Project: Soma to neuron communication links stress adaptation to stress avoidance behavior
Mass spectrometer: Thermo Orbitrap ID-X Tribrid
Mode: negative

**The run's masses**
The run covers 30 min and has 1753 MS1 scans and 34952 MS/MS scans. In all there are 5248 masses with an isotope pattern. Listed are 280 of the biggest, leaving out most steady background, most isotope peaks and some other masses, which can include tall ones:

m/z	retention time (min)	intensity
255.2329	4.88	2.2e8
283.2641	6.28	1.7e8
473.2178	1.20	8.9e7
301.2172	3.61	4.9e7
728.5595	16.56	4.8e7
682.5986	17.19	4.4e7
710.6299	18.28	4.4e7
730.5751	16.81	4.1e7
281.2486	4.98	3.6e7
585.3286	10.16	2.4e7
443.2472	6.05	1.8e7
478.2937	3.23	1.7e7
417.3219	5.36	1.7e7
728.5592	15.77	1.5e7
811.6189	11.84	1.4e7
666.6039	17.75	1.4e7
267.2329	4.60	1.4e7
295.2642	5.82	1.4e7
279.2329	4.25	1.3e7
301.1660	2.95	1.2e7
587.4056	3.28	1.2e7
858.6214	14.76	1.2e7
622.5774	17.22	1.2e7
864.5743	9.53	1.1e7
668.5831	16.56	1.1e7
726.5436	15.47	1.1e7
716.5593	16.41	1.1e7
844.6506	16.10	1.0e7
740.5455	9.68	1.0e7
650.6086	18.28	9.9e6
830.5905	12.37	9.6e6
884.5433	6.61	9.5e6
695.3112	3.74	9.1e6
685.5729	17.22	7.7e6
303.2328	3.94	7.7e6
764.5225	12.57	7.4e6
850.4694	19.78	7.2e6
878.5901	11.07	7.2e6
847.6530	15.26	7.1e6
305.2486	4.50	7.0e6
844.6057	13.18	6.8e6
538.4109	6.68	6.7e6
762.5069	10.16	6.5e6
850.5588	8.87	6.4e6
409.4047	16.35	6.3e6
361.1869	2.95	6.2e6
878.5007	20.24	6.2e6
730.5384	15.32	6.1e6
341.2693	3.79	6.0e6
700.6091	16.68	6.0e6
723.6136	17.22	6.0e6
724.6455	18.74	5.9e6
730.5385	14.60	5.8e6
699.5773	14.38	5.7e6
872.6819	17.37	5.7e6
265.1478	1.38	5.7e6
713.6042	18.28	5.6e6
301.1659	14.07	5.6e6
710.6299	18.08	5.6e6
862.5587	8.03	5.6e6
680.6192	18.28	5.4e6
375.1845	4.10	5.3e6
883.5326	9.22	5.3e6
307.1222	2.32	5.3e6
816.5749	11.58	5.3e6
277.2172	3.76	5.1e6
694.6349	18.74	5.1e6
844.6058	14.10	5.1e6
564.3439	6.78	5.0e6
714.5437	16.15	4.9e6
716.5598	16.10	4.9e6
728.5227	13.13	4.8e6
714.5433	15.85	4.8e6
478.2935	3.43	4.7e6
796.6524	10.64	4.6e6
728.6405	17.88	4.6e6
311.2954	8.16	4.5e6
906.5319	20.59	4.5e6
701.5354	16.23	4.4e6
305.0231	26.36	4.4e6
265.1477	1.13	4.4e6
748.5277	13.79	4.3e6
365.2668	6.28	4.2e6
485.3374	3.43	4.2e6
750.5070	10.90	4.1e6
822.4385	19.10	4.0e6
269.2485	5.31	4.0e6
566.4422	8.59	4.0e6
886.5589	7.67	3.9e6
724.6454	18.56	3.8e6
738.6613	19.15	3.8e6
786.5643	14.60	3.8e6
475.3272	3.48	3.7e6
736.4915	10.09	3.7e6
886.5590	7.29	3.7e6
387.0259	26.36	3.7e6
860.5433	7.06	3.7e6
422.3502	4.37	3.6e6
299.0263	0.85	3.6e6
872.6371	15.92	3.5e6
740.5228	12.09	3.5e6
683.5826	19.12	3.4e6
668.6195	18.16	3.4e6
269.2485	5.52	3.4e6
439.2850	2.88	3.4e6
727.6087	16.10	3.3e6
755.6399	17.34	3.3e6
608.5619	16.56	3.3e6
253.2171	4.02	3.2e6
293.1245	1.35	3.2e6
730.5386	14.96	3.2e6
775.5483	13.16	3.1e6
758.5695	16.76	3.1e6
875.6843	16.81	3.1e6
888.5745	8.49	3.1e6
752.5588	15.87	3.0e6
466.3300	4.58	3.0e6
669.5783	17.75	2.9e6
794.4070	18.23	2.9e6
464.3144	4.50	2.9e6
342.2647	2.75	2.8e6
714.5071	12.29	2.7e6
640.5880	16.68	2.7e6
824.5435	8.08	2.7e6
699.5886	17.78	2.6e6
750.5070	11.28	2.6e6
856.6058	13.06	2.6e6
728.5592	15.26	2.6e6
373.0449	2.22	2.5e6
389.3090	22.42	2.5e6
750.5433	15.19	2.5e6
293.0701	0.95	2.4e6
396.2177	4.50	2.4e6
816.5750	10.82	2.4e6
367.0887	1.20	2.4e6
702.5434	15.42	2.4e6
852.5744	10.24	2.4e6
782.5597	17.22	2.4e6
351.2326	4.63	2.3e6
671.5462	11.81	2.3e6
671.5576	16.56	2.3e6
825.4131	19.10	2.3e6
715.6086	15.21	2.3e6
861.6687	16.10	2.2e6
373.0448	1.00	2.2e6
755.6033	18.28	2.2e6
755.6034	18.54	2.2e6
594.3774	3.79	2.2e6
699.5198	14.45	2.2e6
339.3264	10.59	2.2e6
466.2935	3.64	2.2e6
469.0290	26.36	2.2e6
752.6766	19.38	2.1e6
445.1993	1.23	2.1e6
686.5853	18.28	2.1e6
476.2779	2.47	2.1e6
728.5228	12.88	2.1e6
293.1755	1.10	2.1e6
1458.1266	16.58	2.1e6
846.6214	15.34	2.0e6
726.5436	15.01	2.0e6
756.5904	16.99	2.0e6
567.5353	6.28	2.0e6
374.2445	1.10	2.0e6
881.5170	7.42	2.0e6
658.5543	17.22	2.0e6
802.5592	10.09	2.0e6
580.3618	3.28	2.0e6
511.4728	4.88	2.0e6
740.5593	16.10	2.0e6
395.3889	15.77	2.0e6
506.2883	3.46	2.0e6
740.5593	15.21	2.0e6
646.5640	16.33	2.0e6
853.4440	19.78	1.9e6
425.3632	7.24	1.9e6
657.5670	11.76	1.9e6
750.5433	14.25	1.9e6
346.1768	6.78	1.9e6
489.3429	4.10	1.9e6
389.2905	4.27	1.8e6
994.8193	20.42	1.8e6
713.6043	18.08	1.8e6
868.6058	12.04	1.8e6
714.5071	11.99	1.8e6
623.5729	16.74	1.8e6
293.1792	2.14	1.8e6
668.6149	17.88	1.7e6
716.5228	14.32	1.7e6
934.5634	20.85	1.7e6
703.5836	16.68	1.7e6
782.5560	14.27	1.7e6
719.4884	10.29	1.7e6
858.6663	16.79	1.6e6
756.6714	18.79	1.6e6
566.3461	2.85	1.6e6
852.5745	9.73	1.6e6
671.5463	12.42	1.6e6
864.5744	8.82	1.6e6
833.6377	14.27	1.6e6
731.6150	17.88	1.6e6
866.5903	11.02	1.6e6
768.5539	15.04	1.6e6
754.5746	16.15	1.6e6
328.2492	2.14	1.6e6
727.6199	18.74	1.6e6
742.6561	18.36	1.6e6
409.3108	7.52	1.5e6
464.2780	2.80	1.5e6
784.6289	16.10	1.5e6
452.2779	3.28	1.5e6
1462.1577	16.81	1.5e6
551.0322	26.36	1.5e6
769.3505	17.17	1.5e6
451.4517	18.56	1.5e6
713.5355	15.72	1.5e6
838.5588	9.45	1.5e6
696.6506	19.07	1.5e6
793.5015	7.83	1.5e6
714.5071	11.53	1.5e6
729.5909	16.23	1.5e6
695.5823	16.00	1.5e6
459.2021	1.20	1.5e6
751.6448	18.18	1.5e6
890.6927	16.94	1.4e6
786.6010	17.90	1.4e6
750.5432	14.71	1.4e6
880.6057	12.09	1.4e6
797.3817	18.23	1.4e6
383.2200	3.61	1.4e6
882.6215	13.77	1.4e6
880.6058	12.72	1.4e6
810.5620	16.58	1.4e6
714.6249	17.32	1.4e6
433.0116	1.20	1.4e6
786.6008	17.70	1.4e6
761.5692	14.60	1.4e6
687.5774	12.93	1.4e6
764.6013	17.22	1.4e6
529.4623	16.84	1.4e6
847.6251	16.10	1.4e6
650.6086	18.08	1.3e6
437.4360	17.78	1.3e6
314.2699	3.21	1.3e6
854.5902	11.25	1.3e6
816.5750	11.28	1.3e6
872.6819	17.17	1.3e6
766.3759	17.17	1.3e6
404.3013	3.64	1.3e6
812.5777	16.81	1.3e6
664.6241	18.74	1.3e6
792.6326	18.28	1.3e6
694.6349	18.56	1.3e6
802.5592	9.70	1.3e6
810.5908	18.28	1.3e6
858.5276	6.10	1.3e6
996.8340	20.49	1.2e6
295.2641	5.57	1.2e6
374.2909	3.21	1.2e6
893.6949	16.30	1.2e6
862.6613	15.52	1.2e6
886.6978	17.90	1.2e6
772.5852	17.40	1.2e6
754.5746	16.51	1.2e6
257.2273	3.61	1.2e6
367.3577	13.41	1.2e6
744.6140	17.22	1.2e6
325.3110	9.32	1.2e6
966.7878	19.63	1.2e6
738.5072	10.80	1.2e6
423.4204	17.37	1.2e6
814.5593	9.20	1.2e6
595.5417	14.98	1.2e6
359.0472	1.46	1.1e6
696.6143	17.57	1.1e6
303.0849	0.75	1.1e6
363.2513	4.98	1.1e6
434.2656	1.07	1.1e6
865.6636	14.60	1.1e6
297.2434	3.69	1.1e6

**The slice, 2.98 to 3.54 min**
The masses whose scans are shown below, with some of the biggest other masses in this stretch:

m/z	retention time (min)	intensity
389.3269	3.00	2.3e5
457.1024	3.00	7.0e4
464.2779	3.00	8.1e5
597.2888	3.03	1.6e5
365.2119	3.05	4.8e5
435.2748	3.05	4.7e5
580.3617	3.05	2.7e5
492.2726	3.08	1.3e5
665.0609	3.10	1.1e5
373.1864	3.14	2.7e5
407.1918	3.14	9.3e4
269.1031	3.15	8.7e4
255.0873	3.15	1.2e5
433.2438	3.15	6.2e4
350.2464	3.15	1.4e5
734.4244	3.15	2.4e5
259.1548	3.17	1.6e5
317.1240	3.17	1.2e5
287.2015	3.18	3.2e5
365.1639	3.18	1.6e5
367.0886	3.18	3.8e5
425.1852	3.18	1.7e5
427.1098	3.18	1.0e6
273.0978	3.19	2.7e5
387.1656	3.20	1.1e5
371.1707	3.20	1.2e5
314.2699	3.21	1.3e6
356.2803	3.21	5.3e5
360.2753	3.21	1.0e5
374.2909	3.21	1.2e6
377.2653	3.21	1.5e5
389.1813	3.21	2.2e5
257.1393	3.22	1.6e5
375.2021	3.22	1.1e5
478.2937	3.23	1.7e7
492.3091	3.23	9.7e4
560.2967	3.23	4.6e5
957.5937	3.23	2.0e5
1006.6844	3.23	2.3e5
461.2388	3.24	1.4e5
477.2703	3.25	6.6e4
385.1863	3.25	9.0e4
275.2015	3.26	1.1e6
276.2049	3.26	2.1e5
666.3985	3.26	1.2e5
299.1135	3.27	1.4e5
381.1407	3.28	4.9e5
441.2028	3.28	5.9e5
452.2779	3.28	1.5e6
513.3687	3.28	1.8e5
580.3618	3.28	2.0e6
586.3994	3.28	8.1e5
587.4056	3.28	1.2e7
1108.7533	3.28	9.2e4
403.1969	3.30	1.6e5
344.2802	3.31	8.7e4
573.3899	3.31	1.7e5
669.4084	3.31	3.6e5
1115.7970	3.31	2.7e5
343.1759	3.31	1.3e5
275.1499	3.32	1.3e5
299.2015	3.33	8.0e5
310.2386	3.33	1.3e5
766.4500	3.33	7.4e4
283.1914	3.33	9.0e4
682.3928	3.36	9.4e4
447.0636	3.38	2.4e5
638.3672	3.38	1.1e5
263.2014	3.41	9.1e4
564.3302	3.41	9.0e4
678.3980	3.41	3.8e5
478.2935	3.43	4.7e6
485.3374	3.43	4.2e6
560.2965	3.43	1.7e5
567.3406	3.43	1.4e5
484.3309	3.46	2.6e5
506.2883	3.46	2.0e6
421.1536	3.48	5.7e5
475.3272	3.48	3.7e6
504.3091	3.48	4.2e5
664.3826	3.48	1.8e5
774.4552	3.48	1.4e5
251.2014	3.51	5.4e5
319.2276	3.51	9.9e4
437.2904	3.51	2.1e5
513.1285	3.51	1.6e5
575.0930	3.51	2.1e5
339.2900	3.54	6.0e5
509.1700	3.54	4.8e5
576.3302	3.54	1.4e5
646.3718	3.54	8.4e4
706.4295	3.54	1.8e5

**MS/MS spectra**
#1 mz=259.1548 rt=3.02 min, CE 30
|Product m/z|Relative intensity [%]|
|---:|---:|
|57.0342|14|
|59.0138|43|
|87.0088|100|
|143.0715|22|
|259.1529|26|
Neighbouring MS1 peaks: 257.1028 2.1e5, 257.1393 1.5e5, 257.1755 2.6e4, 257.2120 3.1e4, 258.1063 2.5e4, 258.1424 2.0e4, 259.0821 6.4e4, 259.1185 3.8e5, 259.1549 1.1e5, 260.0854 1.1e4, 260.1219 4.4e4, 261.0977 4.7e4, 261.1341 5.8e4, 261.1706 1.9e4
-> The ion is C13H23O5-.
Peak assignments:
- 57.0342 C3H5O-
- 59.0138 C2H3O2-
- 87.0088 C3H3O3-
- 143.0715 C7H11O3-
- 259.1529 C13H23O5- (precursor)

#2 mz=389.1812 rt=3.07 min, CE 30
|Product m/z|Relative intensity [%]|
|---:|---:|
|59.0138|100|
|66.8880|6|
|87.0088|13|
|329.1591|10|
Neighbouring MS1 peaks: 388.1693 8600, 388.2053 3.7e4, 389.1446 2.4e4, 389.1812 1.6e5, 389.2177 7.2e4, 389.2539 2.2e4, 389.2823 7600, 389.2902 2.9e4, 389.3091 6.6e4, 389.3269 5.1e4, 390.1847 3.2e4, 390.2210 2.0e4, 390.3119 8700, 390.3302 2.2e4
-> The ion is C18H29O9-.
Peak assignments:
- 59.0138 C2H3O2-
- 87.0088 C3H3O3-

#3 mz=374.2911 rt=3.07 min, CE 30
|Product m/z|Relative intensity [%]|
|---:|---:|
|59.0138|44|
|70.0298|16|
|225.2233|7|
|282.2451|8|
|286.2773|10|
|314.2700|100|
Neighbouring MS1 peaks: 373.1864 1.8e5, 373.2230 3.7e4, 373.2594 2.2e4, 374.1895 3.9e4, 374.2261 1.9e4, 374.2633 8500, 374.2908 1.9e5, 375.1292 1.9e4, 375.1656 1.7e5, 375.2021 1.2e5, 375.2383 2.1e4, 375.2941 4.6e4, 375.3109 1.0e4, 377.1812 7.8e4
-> The ion is C20H40NO5-. Likely class: Carboxylic acids and derivatives.
Peak assignments:
- 59.0138 C2H3O2-
- 70.0298 C3H4NO-
- 225.2233 C15H29O-
- 314.2700 C18H36NO3- (C2H4O2 lost)

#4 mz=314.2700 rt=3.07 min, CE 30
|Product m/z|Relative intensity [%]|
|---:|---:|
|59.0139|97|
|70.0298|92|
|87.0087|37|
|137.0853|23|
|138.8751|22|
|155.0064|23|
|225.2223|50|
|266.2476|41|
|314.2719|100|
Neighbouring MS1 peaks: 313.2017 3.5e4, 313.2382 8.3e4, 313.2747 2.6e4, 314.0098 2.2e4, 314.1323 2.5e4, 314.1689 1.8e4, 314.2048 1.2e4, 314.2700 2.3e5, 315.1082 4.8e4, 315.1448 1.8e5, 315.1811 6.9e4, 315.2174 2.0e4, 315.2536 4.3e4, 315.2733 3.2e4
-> Elutes with scan 3, and the two masses fit one molecule, C18H37NO3, as [M+CH3COO]- there and [M-H]- here. The ion is then C18H36NO3-.
Peak assignments:
- 59.0139 C2H3O2-
- 70.0298 C3H4NO-
- 87.0087 C3H3O3-
- 137.0853 C8H11NO-•
- 225.2223 C15H29O- (C3H7NO2 lost)
- 314.2719 C18H36NO3- (precursor)
Candidates for C18H37NO3 [M-H]-, with the chance of each:
- 7% CCCCCCCCCCCCCCC(O)C(CO)NC=O (in silico)
- 6% CC(C)CCCCCCCCCCCC(O)C(CO)NC=O (in silico)
- 87% other

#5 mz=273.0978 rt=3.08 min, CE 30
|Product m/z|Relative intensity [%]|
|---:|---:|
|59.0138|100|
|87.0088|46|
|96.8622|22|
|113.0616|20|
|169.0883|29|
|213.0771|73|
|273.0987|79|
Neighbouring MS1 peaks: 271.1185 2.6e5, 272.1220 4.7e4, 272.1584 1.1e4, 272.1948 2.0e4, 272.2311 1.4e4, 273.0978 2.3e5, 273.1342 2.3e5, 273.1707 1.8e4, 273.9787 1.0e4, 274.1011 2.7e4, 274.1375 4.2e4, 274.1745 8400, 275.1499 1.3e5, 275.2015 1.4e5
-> The ion is C12H17O7-.
Peak assignments:
- 59.0138 C2H3O2-
- 87.0088 C3H3O3-
- 113.0616 C6H9O2-
- 213.0771 C10H13O5- (C2H4O2 lost)
- 273.0987 C12H17O7- (precursor)

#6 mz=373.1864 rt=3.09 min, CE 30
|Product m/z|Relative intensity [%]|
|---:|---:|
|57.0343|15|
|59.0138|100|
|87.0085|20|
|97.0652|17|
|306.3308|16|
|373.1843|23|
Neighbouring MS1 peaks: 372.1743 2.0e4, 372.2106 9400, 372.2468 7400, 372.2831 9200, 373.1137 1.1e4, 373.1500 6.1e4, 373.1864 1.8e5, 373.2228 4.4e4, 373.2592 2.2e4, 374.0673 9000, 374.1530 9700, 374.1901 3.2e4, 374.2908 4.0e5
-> The ion is C18H29O8-.
Peak assignments:
- 57.0343 C3H5O-
- 59.0138 C2H3O2-
- 87.0085 C3H3O3-
- 97.0652 C6H9O-
- 373.1843 C18H29O8- (precursor)

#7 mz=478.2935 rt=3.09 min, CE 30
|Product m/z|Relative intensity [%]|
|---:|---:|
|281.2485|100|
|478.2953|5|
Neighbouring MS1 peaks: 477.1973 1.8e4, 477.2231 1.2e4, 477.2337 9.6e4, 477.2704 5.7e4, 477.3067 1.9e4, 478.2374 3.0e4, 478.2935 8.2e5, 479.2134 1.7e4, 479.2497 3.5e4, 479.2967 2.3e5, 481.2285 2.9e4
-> [M-H]- of LPE 18:1, C23H46NO7P (rule-based lipid annotation). Double-bond position and branching are not determined.
Peak assignments:
- 281.2485 C18H33O2-
- 478.2953 C23H45NO7P- (precursor)

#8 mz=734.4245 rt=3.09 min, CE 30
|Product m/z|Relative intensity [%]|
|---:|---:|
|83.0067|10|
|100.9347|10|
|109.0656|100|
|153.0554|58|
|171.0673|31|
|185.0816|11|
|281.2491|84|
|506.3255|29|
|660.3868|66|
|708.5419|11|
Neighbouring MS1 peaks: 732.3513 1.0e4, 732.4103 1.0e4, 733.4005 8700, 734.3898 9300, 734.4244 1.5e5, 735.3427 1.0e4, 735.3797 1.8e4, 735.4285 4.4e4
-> The ion is C36H65NO12P-. Likely class: Glycerophospholipids.
Peak assignments:
- 109.0656 C7H9O-
- 153.0554 C8H9O3-
- 185.0816 C9H13O4-
- 281.2491 C18H33O2-
- 506.3255 C25H49NO7P-
- 660.3868 C33H59NO10P- (C3H6O2 lost)

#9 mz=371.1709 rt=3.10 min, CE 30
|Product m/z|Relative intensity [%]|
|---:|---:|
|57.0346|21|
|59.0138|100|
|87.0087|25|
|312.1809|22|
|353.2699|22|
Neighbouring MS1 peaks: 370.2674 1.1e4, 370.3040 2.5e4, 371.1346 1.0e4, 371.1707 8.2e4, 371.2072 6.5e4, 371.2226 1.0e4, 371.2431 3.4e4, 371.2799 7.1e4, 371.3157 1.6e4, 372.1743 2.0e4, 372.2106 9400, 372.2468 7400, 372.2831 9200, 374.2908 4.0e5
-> Ion formula probably C18H27O8-. The spectrum may be mixed.
Peak assignments:
- 57.0346 C3H5O-
- 59.0138 C2H3O2-
- 87.0087 C3H3O3-

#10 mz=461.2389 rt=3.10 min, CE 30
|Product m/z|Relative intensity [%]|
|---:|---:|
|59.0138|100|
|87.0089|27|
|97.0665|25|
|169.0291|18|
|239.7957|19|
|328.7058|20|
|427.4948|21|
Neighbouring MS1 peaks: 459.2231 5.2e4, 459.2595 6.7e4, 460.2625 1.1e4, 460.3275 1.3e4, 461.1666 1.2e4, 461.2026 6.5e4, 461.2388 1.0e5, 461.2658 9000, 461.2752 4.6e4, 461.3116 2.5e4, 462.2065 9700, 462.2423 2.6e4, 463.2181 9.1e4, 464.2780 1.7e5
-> Ion formula probably C22H37O10-. The spectrum may be mixed.
Peak assignments:
- 59.0138 C2H3O2-
- 87.0089 C3H3O3-
- 97.0665 C6H9O-

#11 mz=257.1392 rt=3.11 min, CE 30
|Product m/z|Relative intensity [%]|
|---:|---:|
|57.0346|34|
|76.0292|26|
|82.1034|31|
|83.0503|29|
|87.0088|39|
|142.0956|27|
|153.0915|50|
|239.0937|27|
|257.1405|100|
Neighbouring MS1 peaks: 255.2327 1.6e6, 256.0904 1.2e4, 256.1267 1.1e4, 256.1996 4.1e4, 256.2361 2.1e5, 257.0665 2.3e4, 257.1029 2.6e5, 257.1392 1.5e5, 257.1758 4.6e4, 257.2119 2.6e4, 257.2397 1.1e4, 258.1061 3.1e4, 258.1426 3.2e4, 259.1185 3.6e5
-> Ion formula probably C13H21O5-. The spectrum may be mixed.
Peak assignments:
- 57.0346 C3H5O-
- 83.0503 C5H7O-
- 87.0088 C3H3O3-
- 153.0915 C9H13O2-
- 257.1405 C13H21O5- (precursor)

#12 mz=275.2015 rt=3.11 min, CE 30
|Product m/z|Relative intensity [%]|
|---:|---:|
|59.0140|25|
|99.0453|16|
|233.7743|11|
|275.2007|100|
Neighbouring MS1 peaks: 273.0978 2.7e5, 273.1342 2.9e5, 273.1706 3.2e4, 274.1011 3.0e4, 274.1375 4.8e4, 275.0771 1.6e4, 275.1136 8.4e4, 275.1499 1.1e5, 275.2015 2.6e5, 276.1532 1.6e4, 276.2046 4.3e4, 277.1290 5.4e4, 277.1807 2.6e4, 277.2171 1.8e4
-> Ion formula probably C18H27O2-.
Peak assignments:
- 59.0140 C2H3O2-
- 99.0453 C5H7O2-
- 275.2007 C18H27O2- (precursor)

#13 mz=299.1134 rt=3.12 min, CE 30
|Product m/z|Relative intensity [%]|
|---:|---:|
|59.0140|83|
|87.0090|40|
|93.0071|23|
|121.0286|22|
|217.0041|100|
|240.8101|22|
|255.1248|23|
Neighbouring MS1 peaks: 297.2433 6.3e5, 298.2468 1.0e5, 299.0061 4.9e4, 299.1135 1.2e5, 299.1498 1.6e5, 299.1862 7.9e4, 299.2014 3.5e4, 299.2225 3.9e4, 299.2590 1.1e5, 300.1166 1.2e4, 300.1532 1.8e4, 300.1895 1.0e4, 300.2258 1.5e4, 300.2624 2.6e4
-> Ion formula probably C14H19O7-. A better scan would help confirm this. The spectrum may be mixed.

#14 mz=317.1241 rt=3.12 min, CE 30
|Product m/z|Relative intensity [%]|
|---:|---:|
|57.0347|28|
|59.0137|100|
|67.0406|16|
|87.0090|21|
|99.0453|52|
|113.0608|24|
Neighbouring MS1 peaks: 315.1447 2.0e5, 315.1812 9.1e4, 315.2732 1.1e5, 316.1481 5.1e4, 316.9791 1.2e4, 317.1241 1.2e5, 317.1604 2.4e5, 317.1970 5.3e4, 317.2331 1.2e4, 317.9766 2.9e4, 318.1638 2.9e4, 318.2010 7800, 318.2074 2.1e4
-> Ion formula probably C14H21O8-. The spectrum may be mixed.
Peak assignments:
- 57.0347 C3H5O-
- 59.0137 C2H3O2-
- 87.0090 C3H3O3-
- 99.0453 C5H7O2-
- 113.0608 C6H9O2-

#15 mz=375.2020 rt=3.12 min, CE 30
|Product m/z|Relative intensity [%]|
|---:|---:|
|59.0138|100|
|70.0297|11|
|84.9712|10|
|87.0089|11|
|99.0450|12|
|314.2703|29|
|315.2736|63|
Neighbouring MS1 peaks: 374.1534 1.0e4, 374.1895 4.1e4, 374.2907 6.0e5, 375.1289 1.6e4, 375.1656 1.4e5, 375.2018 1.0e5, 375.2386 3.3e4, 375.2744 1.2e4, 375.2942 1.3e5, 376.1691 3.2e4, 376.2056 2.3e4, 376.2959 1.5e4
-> The ion is C18H31O8-. A better scan would help confirm this. The spectrum may be mixed.
Peak assignments:
- 59.0138 C2H3O2-
- 87.0089 C3H3O3-
- 99.0450 C5H7O2-

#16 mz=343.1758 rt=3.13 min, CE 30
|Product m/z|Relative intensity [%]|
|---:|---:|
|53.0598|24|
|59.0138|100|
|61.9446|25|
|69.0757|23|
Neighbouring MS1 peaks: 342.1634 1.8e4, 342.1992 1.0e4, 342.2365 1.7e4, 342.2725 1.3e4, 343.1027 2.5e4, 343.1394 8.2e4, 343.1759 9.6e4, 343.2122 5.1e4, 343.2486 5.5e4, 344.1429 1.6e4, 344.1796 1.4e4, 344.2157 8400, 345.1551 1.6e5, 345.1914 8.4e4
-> Ion formula probably C17H27O7-. The spectrum may be mixed.
Peak assignments:
- 59.0138 C2H3O2-

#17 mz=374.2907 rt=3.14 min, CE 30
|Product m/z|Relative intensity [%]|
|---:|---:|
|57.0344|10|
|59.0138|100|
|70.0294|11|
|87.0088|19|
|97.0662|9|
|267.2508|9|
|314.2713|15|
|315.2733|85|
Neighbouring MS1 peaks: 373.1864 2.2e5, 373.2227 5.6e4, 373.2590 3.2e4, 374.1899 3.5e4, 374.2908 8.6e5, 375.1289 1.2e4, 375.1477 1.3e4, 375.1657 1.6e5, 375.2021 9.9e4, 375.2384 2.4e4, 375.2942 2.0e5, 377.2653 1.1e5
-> Ion formula probably C20H40NO5-.
Peak assignments:
- 57.0344 C3H5O-
- 59.0138 C2H3O2-
- 70.0294 C3H4NO-
- 87.0088 C3H3O3-
- 97.0662 C6H9O-

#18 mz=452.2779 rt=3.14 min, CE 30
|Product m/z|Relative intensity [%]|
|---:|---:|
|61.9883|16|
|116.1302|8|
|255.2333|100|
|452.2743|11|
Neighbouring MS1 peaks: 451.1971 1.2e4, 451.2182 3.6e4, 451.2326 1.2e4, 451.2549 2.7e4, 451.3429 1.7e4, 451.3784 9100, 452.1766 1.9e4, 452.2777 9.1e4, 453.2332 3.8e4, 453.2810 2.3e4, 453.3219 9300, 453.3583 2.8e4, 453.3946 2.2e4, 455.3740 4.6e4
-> Ion formula probably C21H43NO7P-.
Peak assignments:
- 255.2333 C16H31O2-
- 452.2743 C21H43NO7P- (precursor)

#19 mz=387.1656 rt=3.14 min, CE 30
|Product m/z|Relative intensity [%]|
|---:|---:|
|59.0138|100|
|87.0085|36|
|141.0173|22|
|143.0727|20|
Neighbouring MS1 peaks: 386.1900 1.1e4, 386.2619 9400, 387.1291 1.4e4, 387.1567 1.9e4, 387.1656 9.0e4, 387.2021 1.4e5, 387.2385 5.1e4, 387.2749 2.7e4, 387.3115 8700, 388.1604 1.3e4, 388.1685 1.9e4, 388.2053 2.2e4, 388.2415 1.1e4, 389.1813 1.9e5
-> Ion formula probably C18H27O9-. The spectrum may be mixed.
Peak assignments:
- 59.0138 C2H3O2-
- 87.0085 C3H3O3-

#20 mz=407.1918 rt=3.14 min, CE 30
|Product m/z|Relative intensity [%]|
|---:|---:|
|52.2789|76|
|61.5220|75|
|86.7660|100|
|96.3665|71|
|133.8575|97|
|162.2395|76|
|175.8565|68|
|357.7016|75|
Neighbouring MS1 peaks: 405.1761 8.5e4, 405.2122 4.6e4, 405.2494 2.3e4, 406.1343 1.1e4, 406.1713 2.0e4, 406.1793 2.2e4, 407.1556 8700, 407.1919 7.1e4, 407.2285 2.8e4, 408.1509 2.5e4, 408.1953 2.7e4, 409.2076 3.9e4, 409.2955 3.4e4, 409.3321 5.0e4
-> Ion formula probably C18H31O10-. A better scan would help confirm this. Some main peaks are unassigned, so the spectrum may be mixed.

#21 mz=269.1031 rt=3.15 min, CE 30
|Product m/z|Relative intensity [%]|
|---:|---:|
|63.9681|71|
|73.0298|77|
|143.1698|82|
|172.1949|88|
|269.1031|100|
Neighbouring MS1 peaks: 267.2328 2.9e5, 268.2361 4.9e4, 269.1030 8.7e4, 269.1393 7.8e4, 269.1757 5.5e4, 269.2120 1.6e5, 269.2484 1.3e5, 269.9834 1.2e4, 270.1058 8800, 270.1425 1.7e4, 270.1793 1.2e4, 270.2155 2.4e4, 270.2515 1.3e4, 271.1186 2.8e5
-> Ion formula probably C13H17O6-. A better scan would help confirm this. The spectrum may be mixed.

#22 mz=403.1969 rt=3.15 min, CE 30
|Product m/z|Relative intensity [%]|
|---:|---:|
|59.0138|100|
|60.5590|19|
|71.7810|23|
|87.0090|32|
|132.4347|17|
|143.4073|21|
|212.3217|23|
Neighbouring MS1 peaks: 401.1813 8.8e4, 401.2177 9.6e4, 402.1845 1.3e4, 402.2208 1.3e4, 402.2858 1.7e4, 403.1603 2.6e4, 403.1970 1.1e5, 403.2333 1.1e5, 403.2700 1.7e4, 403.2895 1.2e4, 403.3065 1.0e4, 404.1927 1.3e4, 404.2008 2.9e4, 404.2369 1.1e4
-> The ion is C19H31O9-. A better scan would help confirm this. The spectrum may be mixed.
Peak assignments:
- 59.0138 C2H3O2-
- 87.0090 C3H3O3-

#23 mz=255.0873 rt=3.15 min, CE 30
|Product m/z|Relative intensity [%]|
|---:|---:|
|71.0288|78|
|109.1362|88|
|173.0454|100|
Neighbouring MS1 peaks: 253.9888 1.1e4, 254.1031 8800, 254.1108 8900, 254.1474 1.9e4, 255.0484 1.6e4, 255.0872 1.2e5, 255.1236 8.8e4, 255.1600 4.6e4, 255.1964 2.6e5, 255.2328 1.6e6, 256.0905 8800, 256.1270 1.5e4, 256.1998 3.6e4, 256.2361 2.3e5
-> The ion is C12H15O6-. A better scan would help confirm this. The spectrum may be mixed.

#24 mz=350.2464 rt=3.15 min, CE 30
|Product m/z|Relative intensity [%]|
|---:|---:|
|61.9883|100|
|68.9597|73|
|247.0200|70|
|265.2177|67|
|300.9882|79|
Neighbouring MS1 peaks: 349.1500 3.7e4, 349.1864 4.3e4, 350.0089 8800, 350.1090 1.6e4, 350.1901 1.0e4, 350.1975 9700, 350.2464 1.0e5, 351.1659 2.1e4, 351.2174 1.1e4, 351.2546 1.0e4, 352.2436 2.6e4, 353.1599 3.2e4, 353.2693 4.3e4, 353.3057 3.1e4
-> Appears at about the same time as scan 4, and together they fit one molecule, C18H37NO3, as [M-H]- there and [M+Cl]- here. So this ion is probably C18H37ClNO3-.

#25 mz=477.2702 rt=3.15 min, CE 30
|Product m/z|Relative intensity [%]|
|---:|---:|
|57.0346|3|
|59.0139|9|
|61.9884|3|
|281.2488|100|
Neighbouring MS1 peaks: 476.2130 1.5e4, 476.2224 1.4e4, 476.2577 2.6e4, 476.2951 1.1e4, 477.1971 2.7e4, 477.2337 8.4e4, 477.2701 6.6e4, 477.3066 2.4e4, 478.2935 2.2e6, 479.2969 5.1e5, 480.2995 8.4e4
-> Ion formula probably C23H41O10-. A better scan would help confirm this. The spectrum may be mixed.
Peak assignments:
- 59.0139 C2H3O2-
- 281.2488 C18H33O2-

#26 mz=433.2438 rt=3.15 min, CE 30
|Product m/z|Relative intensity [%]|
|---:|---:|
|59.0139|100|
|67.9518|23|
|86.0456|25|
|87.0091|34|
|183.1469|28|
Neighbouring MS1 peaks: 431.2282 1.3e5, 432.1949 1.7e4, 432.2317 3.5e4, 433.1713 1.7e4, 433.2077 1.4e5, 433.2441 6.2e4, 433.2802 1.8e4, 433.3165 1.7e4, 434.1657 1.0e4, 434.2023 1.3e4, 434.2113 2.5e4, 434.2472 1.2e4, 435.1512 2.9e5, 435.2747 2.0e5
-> Ion formula probably C21H37O9-. The spectrum may be mixed.
Peak assignments:
- 59.0139 C2H3O2-
- 87.0091 C3H3O3-

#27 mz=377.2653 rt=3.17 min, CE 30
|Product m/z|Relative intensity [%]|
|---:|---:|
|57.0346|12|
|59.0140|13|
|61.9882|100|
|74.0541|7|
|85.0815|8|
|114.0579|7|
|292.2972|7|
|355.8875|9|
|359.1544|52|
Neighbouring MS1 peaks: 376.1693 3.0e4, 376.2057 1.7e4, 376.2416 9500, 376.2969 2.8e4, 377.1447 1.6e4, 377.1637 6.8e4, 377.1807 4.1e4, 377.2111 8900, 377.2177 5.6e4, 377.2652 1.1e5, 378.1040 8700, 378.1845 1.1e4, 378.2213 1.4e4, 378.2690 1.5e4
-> Appears at about the same time as scan 4, and the two masses fit one molecule, C18H37NO3, as [M-H]- there and [M+NO3]- here. From this scan alone: No confident match or formula. The spectrum may be mixed.

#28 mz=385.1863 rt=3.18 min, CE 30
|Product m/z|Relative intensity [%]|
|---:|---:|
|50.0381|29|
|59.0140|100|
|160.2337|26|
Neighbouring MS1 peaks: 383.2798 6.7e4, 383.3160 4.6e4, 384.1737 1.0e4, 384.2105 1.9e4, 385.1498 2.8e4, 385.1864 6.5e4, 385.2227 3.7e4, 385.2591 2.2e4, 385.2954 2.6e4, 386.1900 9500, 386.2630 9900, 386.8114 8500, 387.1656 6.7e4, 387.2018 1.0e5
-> The ion is C19H29O8-. A better scan would help confirm this. The spectrum may be mixed.
Peak assignments:
- 59.0140 C2H3O2-

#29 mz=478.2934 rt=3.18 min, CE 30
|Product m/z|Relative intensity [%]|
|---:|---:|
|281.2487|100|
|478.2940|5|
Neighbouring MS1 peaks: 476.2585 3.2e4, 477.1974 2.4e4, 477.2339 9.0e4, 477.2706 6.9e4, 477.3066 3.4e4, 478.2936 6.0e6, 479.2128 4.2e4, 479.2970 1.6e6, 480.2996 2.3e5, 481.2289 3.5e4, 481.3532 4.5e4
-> The ion is C23H45NO7P-. Possibly formed in the source.
Peak assignments:
- 281.2487 C18H33O2-
- 478.2940 C23H45NO7P- (precursor)

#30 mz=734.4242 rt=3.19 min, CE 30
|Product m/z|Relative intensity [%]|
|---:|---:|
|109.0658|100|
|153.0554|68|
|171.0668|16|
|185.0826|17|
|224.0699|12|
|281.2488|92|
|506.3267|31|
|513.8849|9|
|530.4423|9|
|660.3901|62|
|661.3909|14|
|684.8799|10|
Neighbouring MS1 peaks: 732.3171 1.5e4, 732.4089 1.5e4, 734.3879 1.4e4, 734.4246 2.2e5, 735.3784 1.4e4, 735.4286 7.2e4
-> The ion is C36H65NO12P-.
Peak assignments:
- 109.0658 C7H9O-
- 153.0554 C8H9O3-
- 171.0668 C8H11O4-
- 185.0826 C9H13O4-
- 224.0699 C7H15NO5P-
- 281.2488 C18H33O2-
- 530.4423 C30H60NO6-

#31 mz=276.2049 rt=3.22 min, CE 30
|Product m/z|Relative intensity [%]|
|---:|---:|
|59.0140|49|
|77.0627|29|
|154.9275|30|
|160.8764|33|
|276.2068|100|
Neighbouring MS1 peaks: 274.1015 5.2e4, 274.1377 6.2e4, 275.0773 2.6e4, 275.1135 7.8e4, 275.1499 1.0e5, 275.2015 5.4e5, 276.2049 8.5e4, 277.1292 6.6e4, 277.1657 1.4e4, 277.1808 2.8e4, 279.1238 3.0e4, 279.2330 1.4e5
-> The ion is C18H27O2-. What was isolated is the M+1 isotope of that ion.

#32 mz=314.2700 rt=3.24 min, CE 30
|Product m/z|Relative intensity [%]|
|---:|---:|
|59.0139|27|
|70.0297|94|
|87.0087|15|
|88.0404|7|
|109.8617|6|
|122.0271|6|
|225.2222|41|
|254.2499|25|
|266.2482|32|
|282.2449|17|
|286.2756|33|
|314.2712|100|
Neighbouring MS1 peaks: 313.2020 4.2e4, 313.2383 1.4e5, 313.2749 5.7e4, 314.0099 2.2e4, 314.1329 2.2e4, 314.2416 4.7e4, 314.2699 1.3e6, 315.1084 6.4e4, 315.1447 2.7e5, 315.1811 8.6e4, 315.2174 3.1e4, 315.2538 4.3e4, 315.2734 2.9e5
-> Elutes with scan 3, and the two masses fit one molecule, C18H37NO3, as [M+CH3COO]- there and [M-H]- here. That would make the ion C18H36NO3-.
Peak assignments:
- 59.0139 C2H3O2-
- 70.0297 C3H4NO-
- 87.0087 C3H3O3-
- 88.0404 C3H6NO2-
- 225.2222 C15H29O- (C3H7NO2 lost)
- 266.2482 C17H32NO- (CH4O2 lost)
- 286.2756 C17H36NO2- (CO lost)
- 314.2712 C18H36NO3- (precursor)

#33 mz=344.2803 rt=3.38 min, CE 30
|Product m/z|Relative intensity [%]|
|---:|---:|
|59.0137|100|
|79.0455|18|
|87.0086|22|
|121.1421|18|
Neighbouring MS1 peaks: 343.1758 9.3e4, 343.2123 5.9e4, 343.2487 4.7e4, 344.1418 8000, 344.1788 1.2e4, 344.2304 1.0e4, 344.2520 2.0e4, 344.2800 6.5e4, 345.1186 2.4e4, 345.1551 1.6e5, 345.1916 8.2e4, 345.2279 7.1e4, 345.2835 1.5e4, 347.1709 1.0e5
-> The ion is C19H38NO4-.
Peak assignments:
- 59.0137 C2H3O2-
- 87.0086 C3H3O3-

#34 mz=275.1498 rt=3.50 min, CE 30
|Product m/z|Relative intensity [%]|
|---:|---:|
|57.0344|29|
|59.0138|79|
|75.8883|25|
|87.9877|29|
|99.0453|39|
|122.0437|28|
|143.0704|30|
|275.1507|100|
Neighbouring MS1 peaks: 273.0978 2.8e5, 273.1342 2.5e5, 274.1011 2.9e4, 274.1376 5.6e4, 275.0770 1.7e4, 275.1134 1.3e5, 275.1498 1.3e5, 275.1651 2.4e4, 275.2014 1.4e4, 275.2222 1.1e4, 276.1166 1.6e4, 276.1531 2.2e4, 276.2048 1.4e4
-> The ion is C13H23O6-. A better scan would help confirm this. The spectrum may be mixed.
Peak assignments:
- 57.0344 C3H5O-
- 59.0138 C2H3O2-
- 99.0453 C5H7O2-
- 143.0704 C7H11O3-
- 275.1507 C13H23O6- (precursor)

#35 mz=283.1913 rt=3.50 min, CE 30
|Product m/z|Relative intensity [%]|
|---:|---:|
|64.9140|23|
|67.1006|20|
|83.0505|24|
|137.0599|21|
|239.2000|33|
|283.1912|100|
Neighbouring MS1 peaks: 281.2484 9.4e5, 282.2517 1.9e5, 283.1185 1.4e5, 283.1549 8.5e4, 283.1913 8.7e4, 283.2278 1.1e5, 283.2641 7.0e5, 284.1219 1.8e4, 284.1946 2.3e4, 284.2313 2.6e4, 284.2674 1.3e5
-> Ion formula probably C16H27O4-. The spectrum may be mixed.

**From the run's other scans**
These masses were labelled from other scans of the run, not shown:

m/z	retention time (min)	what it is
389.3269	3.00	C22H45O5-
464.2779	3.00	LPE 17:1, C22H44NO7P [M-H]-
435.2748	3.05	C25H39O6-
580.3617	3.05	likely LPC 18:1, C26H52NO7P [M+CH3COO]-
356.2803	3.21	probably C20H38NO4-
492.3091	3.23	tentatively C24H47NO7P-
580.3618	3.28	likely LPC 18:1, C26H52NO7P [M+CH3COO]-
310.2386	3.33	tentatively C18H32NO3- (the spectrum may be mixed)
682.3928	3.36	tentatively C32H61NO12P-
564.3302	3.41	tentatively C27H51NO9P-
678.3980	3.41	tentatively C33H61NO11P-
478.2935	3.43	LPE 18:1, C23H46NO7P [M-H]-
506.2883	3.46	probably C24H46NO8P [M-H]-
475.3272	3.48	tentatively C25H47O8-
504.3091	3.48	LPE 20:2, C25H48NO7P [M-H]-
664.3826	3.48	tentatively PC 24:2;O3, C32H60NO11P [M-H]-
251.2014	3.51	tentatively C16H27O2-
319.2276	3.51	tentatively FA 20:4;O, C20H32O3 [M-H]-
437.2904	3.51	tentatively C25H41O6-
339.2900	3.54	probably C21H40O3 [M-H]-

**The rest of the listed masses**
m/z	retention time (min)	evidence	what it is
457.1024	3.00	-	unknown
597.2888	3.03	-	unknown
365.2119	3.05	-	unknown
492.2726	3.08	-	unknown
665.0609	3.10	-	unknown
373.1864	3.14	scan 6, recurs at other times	C18H29O8- (perhaps background, or a peak's tail)
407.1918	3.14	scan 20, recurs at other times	tentatively C18H31O10- (the spectrum may be mixed) (perhaps background, or a peak's tail)
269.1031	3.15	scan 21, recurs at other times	tentatively C13H17O6- (the spectrum may be mixed) (perhaps background, or a peak's tail)
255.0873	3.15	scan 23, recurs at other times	probably C12H15O6- (the spectrum may be mixed) (perhaps background, or a peak's tail)
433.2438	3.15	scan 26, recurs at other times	tentatively C21H37O9- (the spectrum may be mixed) (perhaps background, or a peak's tail)
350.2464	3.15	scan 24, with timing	probably [M+Cl]- of the molecule that gives 314.2699 (C18H37NO3)
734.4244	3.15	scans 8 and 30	C36H65NO12P-
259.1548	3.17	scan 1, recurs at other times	C13H23O5- (perhaps background, or a peak's tail)
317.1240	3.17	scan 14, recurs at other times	tentatively C14H21O8- (the spectrum may be mixed) (perhaps background, or a peak's tail)
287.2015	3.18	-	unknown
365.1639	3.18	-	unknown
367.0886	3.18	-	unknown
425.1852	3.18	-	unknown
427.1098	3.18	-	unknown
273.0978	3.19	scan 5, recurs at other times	C12H17O7- (perhaps background, or a peak's tail)
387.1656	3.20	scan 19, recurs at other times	tentatively C18H27O9- (the spectrum may be mixed) (perhaps background, or a peak's tail)
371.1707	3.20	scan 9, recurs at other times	tentatively C18H27O8- (the spectrum may be mixed) (perhaps background, or a peak's tail)
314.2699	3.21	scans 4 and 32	probably C18H37NO3 [M-H]-
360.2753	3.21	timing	probably [M+HCOO]- of the molecule that gives 314.2699 (C18H37NO3)
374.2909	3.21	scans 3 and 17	C20H40NO5-
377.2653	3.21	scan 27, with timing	probably [M+NO3]- of the molecule that gives 314.2699 (C18H37NO3)
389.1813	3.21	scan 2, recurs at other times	C18H29O9- (perhaps background, or a peak's tail)
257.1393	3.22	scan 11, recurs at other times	tentatively C13H21O5- (the spectrum may be mixed) (perhaps background, or a peak's tail)
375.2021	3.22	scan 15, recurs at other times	probably C18H31O8- (the spectrum may be mixed) (perhaps background, or a peak's tail)
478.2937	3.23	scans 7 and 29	LPE 18:1, C23H46NO7P [M-H]-
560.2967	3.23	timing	probably [M-H+CH3COONa]- of the molecule that gives 478.2937 (LPE 18:1)
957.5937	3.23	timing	probably [2M-H]- of the molecule that gives 478.2937 (LPE 18:1)
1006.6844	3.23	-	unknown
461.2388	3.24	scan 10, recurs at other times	tentatively C22H37O10- (the spectrum may be mixed) (perhaps background, or a peak's tail)
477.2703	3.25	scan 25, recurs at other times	tentatively C23H41O10- (the spectrum may be mixed) (perhaps background, or a peak's tail)
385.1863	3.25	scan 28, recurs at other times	probably C19H29O8- (the spectrum may be mixed) (perhaps background, or a peak's tail)
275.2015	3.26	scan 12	tentatively C18H27O2-
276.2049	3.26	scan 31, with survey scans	probably an isotope peak of 275.2015
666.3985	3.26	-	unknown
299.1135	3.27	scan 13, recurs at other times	tentatively C14H19O7- (the spectrum may be mixed) (perhaps background, or a peak's tail)
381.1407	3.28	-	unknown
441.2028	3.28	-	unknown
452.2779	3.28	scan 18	tentatively C21H43NO7P-
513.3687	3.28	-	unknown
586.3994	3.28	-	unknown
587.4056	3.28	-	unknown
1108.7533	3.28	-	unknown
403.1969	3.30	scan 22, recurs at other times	probably C19H31O9- (the spectrum may be mixed) (perhaps background, or a peak's tail)
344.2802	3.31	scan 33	C19H38NO4-
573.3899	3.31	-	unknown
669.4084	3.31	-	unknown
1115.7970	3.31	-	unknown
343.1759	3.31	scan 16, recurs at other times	tentatively C17H27O7- (the spectrum may be mixed) (perhaps background, or a peak's tail)
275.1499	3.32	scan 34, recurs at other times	probably C13H23O6- (the spectrum may be mixed) (perhaps background, or a peak's tail)
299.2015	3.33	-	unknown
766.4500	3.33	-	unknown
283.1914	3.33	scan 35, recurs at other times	tentatively C16H27O4- (the spectrum may be mixed) (perhaps background, or a peak's tail)
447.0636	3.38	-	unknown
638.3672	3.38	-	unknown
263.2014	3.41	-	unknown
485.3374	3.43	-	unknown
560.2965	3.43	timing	probably [M-H+CH3COONa]- of the molecule that gives 478.2935 (LPE 18:1)
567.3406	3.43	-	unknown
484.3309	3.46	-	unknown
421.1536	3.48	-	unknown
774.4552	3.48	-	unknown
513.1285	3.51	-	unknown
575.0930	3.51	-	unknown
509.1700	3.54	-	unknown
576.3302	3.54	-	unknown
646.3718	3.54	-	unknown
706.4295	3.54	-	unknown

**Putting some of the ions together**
- At 3.21 min, 4 masses probably come from one molecule, C18H37NO3: 314.2699 [M-H]-, 360.2753 [M+HCOO]-, 350.2464 [M+Cl]- and 377.2653 [M+NO3]-.
- At 3.23 min, 3 masses probably come from one molecule, LPE 18:1 (C23H46NO7P): 478.2937 [M-H]-, 560.2967 [M-H+CH3COONa]- and 957.5937 [2M-H]-.
- At 3.43 min, 2 masses probably come from one molecule, LPE 18:1 (C23H46NO7P): 478.2935 [M-H]- and 560.2965 [M-H+CH3COONa]-.